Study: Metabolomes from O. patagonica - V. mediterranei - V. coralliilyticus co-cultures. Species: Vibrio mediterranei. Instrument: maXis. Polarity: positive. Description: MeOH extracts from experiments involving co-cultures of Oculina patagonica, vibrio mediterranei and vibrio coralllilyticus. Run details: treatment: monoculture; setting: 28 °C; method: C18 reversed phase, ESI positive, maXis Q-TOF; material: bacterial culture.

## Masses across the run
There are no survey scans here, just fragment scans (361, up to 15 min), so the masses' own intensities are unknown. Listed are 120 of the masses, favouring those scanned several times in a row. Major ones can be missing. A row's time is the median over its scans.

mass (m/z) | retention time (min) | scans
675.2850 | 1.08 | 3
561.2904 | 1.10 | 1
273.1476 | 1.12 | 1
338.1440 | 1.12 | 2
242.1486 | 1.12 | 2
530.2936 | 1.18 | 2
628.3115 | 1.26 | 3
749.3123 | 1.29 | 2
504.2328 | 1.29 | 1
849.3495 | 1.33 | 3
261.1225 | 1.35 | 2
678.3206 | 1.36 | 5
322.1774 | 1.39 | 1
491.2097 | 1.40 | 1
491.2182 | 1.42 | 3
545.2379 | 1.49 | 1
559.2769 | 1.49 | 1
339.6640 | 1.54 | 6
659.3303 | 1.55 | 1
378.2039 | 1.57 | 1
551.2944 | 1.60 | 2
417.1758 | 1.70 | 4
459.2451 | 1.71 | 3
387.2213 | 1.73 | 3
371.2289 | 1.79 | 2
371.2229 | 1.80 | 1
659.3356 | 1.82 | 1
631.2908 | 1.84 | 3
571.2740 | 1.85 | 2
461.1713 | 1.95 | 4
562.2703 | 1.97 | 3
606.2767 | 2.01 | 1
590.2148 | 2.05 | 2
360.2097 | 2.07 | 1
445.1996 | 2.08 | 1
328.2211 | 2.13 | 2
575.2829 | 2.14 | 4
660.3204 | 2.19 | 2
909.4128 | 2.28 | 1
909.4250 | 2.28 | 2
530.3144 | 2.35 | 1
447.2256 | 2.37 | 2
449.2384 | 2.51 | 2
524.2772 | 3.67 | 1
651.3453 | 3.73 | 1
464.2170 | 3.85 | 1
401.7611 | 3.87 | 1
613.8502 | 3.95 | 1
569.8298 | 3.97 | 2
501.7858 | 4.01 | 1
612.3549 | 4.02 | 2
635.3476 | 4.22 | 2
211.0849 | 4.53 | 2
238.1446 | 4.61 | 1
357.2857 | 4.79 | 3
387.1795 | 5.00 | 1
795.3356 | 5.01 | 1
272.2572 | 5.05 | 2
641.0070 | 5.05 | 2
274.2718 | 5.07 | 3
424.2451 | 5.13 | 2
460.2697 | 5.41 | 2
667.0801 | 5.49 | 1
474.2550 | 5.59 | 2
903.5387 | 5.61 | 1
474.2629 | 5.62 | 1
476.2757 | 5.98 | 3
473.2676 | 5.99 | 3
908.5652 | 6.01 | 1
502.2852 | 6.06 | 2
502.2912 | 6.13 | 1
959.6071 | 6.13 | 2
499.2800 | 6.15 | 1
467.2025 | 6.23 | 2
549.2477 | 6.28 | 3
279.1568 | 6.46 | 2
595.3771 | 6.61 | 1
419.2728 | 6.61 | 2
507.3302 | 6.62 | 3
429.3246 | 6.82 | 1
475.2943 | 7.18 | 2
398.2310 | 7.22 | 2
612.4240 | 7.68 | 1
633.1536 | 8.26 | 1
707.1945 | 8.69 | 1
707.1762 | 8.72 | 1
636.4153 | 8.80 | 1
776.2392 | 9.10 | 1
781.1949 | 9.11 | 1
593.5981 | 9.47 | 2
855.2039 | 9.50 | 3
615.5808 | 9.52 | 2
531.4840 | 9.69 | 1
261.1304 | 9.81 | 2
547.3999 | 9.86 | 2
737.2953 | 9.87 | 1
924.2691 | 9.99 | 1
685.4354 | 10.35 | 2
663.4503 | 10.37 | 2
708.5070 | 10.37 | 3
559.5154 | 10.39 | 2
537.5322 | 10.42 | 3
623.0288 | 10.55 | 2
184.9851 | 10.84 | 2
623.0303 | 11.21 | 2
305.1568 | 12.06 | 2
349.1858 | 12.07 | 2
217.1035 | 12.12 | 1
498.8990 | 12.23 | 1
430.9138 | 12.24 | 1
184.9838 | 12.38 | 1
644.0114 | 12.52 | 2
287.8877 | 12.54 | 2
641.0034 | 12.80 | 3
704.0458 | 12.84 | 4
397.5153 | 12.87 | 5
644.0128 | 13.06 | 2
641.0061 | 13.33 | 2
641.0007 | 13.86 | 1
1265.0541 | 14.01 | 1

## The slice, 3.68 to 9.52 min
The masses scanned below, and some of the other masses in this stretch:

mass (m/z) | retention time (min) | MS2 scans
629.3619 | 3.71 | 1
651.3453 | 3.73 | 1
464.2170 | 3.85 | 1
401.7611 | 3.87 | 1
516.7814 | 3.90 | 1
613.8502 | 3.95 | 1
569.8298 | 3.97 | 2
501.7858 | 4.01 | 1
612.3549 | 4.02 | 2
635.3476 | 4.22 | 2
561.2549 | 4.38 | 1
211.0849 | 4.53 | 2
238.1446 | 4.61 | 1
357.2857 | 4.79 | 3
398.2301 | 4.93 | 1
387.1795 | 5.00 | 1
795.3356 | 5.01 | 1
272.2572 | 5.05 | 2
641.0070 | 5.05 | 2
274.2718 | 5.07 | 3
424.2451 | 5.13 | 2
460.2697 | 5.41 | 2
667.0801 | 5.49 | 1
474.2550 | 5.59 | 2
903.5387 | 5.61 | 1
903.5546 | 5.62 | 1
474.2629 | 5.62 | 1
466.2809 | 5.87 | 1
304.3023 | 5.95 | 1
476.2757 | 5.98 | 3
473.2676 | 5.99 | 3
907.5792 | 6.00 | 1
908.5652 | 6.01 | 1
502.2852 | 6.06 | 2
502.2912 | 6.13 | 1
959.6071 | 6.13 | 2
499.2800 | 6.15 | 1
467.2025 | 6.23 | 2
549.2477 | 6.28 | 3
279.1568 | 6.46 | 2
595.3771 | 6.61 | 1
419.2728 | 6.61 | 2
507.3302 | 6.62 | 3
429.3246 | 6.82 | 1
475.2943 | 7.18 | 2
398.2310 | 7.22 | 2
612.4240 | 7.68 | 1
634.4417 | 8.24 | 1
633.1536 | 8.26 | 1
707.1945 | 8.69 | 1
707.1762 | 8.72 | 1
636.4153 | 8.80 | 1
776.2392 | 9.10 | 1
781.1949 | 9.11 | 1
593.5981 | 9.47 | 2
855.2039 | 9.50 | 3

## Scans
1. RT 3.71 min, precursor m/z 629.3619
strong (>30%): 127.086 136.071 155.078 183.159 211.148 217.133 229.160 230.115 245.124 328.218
Ion C32H49N6O7+, likely [M+H]+ of C32H48N6O7; structure open. A better scan would help confirm this. (p = 0.88).
Peak formulas, by exact mass: 328.218 C11H30N5O6+; 245.124 C9H17N4O4+; 230.115 C9H16N3O4+; 229.160 C16H21O+; 217.133 C13H17N2O+; 211.148 C16H19+; 127.086 C6H11N2O+
Chance of each structure for C32H48N6O7 [M+H]+: CCC(C)C(NC(=O)C1CCCN1C(=O)C(Cc1ccccc1)NC(=O)C1CCCN1C(=O)CN)C(=O)NC(C(=O)O)C(C)C (0.27); CC(C)CC(NC(=O)C1CCCN1C(=O)C(Cc1ccccc1)NC(=O)C1CCCN1C(=O)CN)C(=O)NC(C(=O)O)C(C)C (in silico) (0.03); none of these (0.70)

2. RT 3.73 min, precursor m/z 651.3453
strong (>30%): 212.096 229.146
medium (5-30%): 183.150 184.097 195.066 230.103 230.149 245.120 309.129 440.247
Comes out with scan 1, and together they fit one molecule, C32H48N6O7, as [M+H]+ there and [M+Na]+ here. So this ion is probably C32H48N6NaO7+.
Peak formulas, by exact mass: 229.146 C13H17N4+; 184.097 C9H14NO3+; 183.150 C10H19N2O+

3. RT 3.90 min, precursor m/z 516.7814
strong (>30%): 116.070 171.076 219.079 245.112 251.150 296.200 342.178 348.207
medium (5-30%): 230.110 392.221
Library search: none. Formula: undetermined. Small ions: 116.070 C5H10NO2+.

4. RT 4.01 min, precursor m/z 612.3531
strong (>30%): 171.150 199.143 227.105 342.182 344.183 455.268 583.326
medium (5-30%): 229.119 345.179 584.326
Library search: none. Formula: undetermined. Neutral losses: C2H4 to 584.326. Small ions: 171.150 C9H19N2O+.

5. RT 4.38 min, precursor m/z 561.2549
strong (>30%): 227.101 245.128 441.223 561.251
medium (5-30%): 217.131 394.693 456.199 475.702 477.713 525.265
Ion C33H35F2N2O4+; neutral C33H34F2N2O4, RDBE 17; structure open.
Peak formulas, by exact mass: 561.251 precursor; 227.101 C11H13F2N2O+

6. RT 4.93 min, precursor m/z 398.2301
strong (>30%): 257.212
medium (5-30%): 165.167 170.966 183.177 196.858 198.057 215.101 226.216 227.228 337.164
Level 3: LPE 12:0 | C17H36NO7P | [M+H]+. Branching and the place of the chain on the backbone are not determined.
Peak formulas, by exact mass: 257.212 C15H29O3+; 226.216 C14H28NO+

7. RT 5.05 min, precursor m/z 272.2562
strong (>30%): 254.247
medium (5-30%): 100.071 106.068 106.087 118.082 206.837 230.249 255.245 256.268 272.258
Ion C16H34NO2+, likely [M+H]+ of C16H33NO2; structure open. A better scan would help confirm this. (p = 0.72).
Peak formulas, by exact mass: 272.258 precursor; 254.247 C16H32NO+ loss of H2O; 230.249 C14H32NO+ loss of C2H2O; 106.087 C4H12NO2+

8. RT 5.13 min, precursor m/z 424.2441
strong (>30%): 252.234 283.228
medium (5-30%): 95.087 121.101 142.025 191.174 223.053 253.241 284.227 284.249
Lipid: LPE 14:1 (C19H38NO7P, [M+H]+). The chain is known only by its carbons and double bonds.
Peak formulas, by exact mass: 283.228 C17H31O3+; 252.234 C16H30NO+; 121.101 C9H13+; 95.087 C7H11+

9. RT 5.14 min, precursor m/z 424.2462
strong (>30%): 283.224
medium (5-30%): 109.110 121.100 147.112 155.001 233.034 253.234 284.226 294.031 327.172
LPE 14:1, C19H38NO7P, [M+H]+; lysophosphatidylethanolamine by its class-specific fragments.
Peak formulas, by exact mass: 327.172 C17H28O4P+; 121.100 C9H13+

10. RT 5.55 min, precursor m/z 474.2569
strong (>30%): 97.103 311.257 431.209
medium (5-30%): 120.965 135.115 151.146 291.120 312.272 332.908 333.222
Probably LPE 16:1, C21H42NO7P, as [M+Na]+. (p = 0.80)

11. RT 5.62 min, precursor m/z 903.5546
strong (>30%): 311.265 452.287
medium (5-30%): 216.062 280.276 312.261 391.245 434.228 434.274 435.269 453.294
Tentatively the lipid LPE 16:1 (C21H42NO7P, [2M+H]+). Another ion of the same compound would help confirm this. (p = 0.63).
Peak formulas, by exact mass: 216.062 C5H15NO6P+

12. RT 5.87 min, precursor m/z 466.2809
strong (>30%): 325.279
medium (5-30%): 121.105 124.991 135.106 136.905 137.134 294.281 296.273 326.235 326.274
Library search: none. Formula: undetermined. Small ions: 137.134 C10H17+.

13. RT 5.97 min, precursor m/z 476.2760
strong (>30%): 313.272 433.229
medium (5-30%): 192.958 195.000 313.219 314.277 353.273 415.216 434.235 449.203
Ion formula C21H44NNaO7P+; adduct and structure open. A better scan would help confirm this.

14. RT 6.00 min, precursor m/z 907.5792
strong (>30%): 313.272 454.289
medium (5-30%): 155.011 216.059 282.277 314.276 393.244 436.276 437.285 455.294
Ion formula C42H89N2O14P2+; adduct and structure open. (p = 1.00).
Peak formulas, by exact mass: 313.272 C19H37O3+; 282.277 C18H36NO+; 155.011 C3H8O5P+

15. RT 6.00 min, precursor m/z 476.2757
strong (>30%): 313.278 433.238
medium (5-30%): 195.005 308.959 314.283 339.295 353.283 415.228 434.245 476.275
Best ion formula, uncertain: C21H44NNaO7P+.

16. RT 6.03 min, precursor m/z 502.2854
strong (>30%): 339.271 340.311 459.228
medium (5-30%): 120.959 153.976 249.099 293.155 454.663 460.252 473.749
Best ion formula, uncertain: C23H46NNaO7P+. A better scan would help confirm this.

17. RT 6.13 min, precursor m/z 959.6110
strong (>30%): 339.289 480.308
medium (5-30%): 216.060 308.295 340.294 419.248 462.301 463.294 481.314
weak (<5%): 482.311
Ion formula C46H93N2O14P2+; adduct and structure open. (p = 0.97). Class: Glycerophospholipids.
Peak formulas, by exact mass: 339.289 C21H39O3+; 308.295 C20H38NO+

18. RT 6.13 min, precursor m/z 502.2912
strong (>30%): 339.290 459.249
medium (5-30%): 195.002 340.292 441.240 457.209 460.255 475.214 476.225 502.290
Tentative: LPE 18:1 (C23H46NO7P, [M+Na]+).
Peak formulas, by exact mass: 502.290 precursor; 459.249 C21H41NaO7P+ loss of C2H5N; 441.240 C21H39NaO6P+ loss of C2H7NO; 195.002 C3H9NaO6P+

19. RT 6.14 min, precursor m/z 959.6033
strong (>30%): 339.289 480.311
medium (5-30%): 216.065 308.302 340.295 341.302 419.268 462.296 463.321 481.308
Comes out with scan 18, and the two masses fit one molecule, C23H46NO7P, as [M+Na]+ there and [2M+H]+ here. The ion is then C46H93N2O14P2+.
Peak formulas, by exact mass: 339.289 C21H39O3+; 216.065 C12H10NO3+

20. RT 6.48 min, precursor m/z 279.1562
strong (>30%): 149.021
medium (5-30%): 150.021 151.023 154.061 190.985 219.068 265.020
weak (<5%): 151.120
Best ion formula, uncertain: C14H24NaO4+. (p = 0.68).
Peak formulas, by exact mass: 149.021 C6H6NaO3+

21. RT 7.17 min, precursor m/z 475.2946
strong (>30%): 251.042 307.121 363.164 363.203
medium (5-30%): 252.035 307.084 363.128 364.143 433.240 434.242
Ion formula C28H44O4P+; adduct and structure open. A better scan would help confirm this. Some main peaks are unassigned, so the spectrum may be mixed.

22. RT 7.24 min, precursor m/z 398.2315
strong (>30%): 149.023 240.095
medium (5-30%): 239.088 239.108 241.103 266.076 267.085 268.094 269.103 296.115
Tentatively Diethylamino hydroxybenzoyl hexyl benzoate, CCCCCCOC(=O)c1ccccc1C(=O)c1ccc(N(CC)CC)cc1O (C24H31NO4, [M+H]+).

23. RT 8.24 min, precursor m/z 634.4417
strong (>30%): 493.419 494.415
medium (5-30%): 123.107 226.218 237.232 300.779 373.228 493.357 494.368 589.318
Probably PE 28:1, C33H64NO8P, as [M+H]+. (p = 0.75).
Peak formulas, by exact mass: 226.218 C14H28NO+

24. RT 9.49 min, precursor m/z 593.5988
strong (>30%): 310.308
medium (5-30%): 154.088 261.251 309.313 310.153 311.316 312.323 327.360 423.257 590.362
Best ion formula, uncertain: C38H77N2O2+. A better scan would help confirm this.

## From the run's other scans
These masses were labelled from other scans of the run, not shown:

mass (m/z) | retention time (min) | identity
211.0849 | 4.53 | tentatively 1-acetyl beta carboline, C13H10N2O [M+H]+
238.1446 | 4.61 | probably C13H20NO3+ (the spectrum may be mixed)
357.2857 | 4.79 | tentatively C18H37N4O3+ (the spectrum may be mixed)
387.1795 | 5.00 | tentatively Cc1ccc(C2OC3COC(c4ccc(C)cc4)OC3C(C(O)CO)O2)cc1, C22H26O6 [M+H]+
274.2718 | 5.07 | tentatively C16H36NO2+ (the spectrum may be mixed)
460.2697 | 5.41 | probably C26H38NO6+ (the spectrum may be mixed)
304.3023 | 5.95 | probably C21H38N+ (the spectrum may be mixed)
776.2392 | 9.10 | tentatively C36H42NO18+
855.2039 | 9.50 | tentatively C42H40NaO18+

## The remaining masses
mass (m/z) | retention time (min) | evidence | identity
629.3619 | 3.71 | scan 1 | probably C32H48N6O7 [M+H]+
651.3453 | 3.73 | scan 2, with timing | probably [M+Na]+ of the molecule that gives 629.3619 (C32H48N6O7)
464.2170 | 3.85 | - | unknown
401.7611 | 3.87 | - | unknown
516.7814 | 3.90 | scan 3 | unknown
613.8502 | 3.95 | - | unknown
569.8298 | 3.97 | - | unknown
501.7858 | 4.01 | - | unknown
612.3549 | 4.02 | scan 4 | unknown
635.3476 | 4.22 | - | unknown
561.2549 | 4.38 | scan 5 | C33H35F2N2O4+
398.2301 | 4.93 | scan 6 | LPE 12:0, C17H36NO7P [M+H]+
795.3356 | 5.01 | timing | probably [2M+Na]+ of the molecule that gives 387.1795 (C22H26O6)
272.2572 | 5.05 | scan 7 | probably C16H33NO2 [M+H]+
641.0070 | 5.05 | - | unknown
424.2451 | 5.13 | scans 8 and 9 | LPE 14:1, C19H38NO7P [M+H]+
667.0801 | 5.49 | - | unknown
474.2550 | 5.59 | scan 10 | likely LPE 16:1, C21H42NO7P [M+Na]+
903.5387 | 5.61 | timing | probably [2M+H]+ of the molecule that gives 474.2550 (likely LPE 16:1)
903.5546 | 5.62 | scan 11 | tentatively LPE 16:1, C21H42NO7P [2M+H]+
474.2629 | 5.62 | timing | probably [M+Na]+ of the molecule that gives 903.5546 (tentatively LPE 16:1)
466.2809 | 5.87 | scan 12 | unknown
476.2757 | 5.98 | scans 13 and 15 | probably C21H44NNaO7P+
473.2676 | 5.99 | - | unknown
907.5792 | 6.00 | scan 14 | C42H89N2O14P2+
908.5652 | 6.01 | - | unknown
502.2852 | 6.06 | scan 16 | tentatively C23H46NNaO7P+
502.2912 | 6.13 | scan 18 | tentatively LPE 18:1 or an isomer, C23H46NO7P [M+Na]+
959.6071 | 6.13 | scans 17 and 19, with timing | probably [2M+H]+ of the molecule that gives 502.2912 (tentatively LPE 18:1 or an isomer)
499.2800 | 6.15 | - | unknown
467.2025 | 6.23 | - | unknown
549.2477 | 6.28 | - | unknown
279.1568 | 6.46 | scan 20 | tentatively C14H24NaO4+
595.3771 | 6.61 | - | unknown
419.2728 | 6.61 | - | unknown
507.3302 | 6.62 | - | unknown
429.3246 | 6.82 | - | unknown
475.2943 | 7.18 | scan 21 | probably C28H44O4P+ (the spectrum may be mixed)
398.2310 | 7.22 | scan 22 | tentatively Diethylamino hydroxybenzoyl hexyl benzoate, C24H31NO4 [M+H]+
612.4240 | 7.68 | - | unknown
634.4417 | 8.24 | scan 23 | likely PE 28:1, C33H64NO8P [M+H]+
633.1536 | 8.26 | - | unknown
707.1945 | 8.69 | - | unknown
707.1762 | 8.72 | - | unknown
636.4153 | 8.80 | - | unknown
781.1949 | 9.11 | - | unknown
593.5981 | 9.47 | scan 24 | tentatively C38H77N2O2+

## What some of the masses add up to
- At 3.71 min, 2 masses probably come from one molecule, C32H48N6O7: 629.3619 [M+H]+ and 651.3453 [M+Na]+.
- At 5.00 min, 2 masses probably come from one molecule, tentatively Cc1ccc(C2OC3COC(c4ccc(C)cc4)OC3C(C(O)CO)O2)cc1 (C22H26O6): 387.1795 [M+H]+ and 795.3356 [2M+Na]+.
- At 5.59 min, 2 masses probably come from one molecule, likely LPE 16:1 (C21H42NO7P): 474.2550 [M+Na]+ and 903.5387 [2M+H]+.
- At 5.62 min, 2 masses probably come from one molecule, tentatively LPE 16:1 (C21H42NO7P): 903.5546 [2M+H]+ and 474.2629 [M+Na]+.
- At 6.13 min, 2 masses probably come from one molecule, tentatively LPE 18:1 or an isomer (C23H46NO7P): 502.2912 [M+Na]+ and 959.6071 [2M+H]+.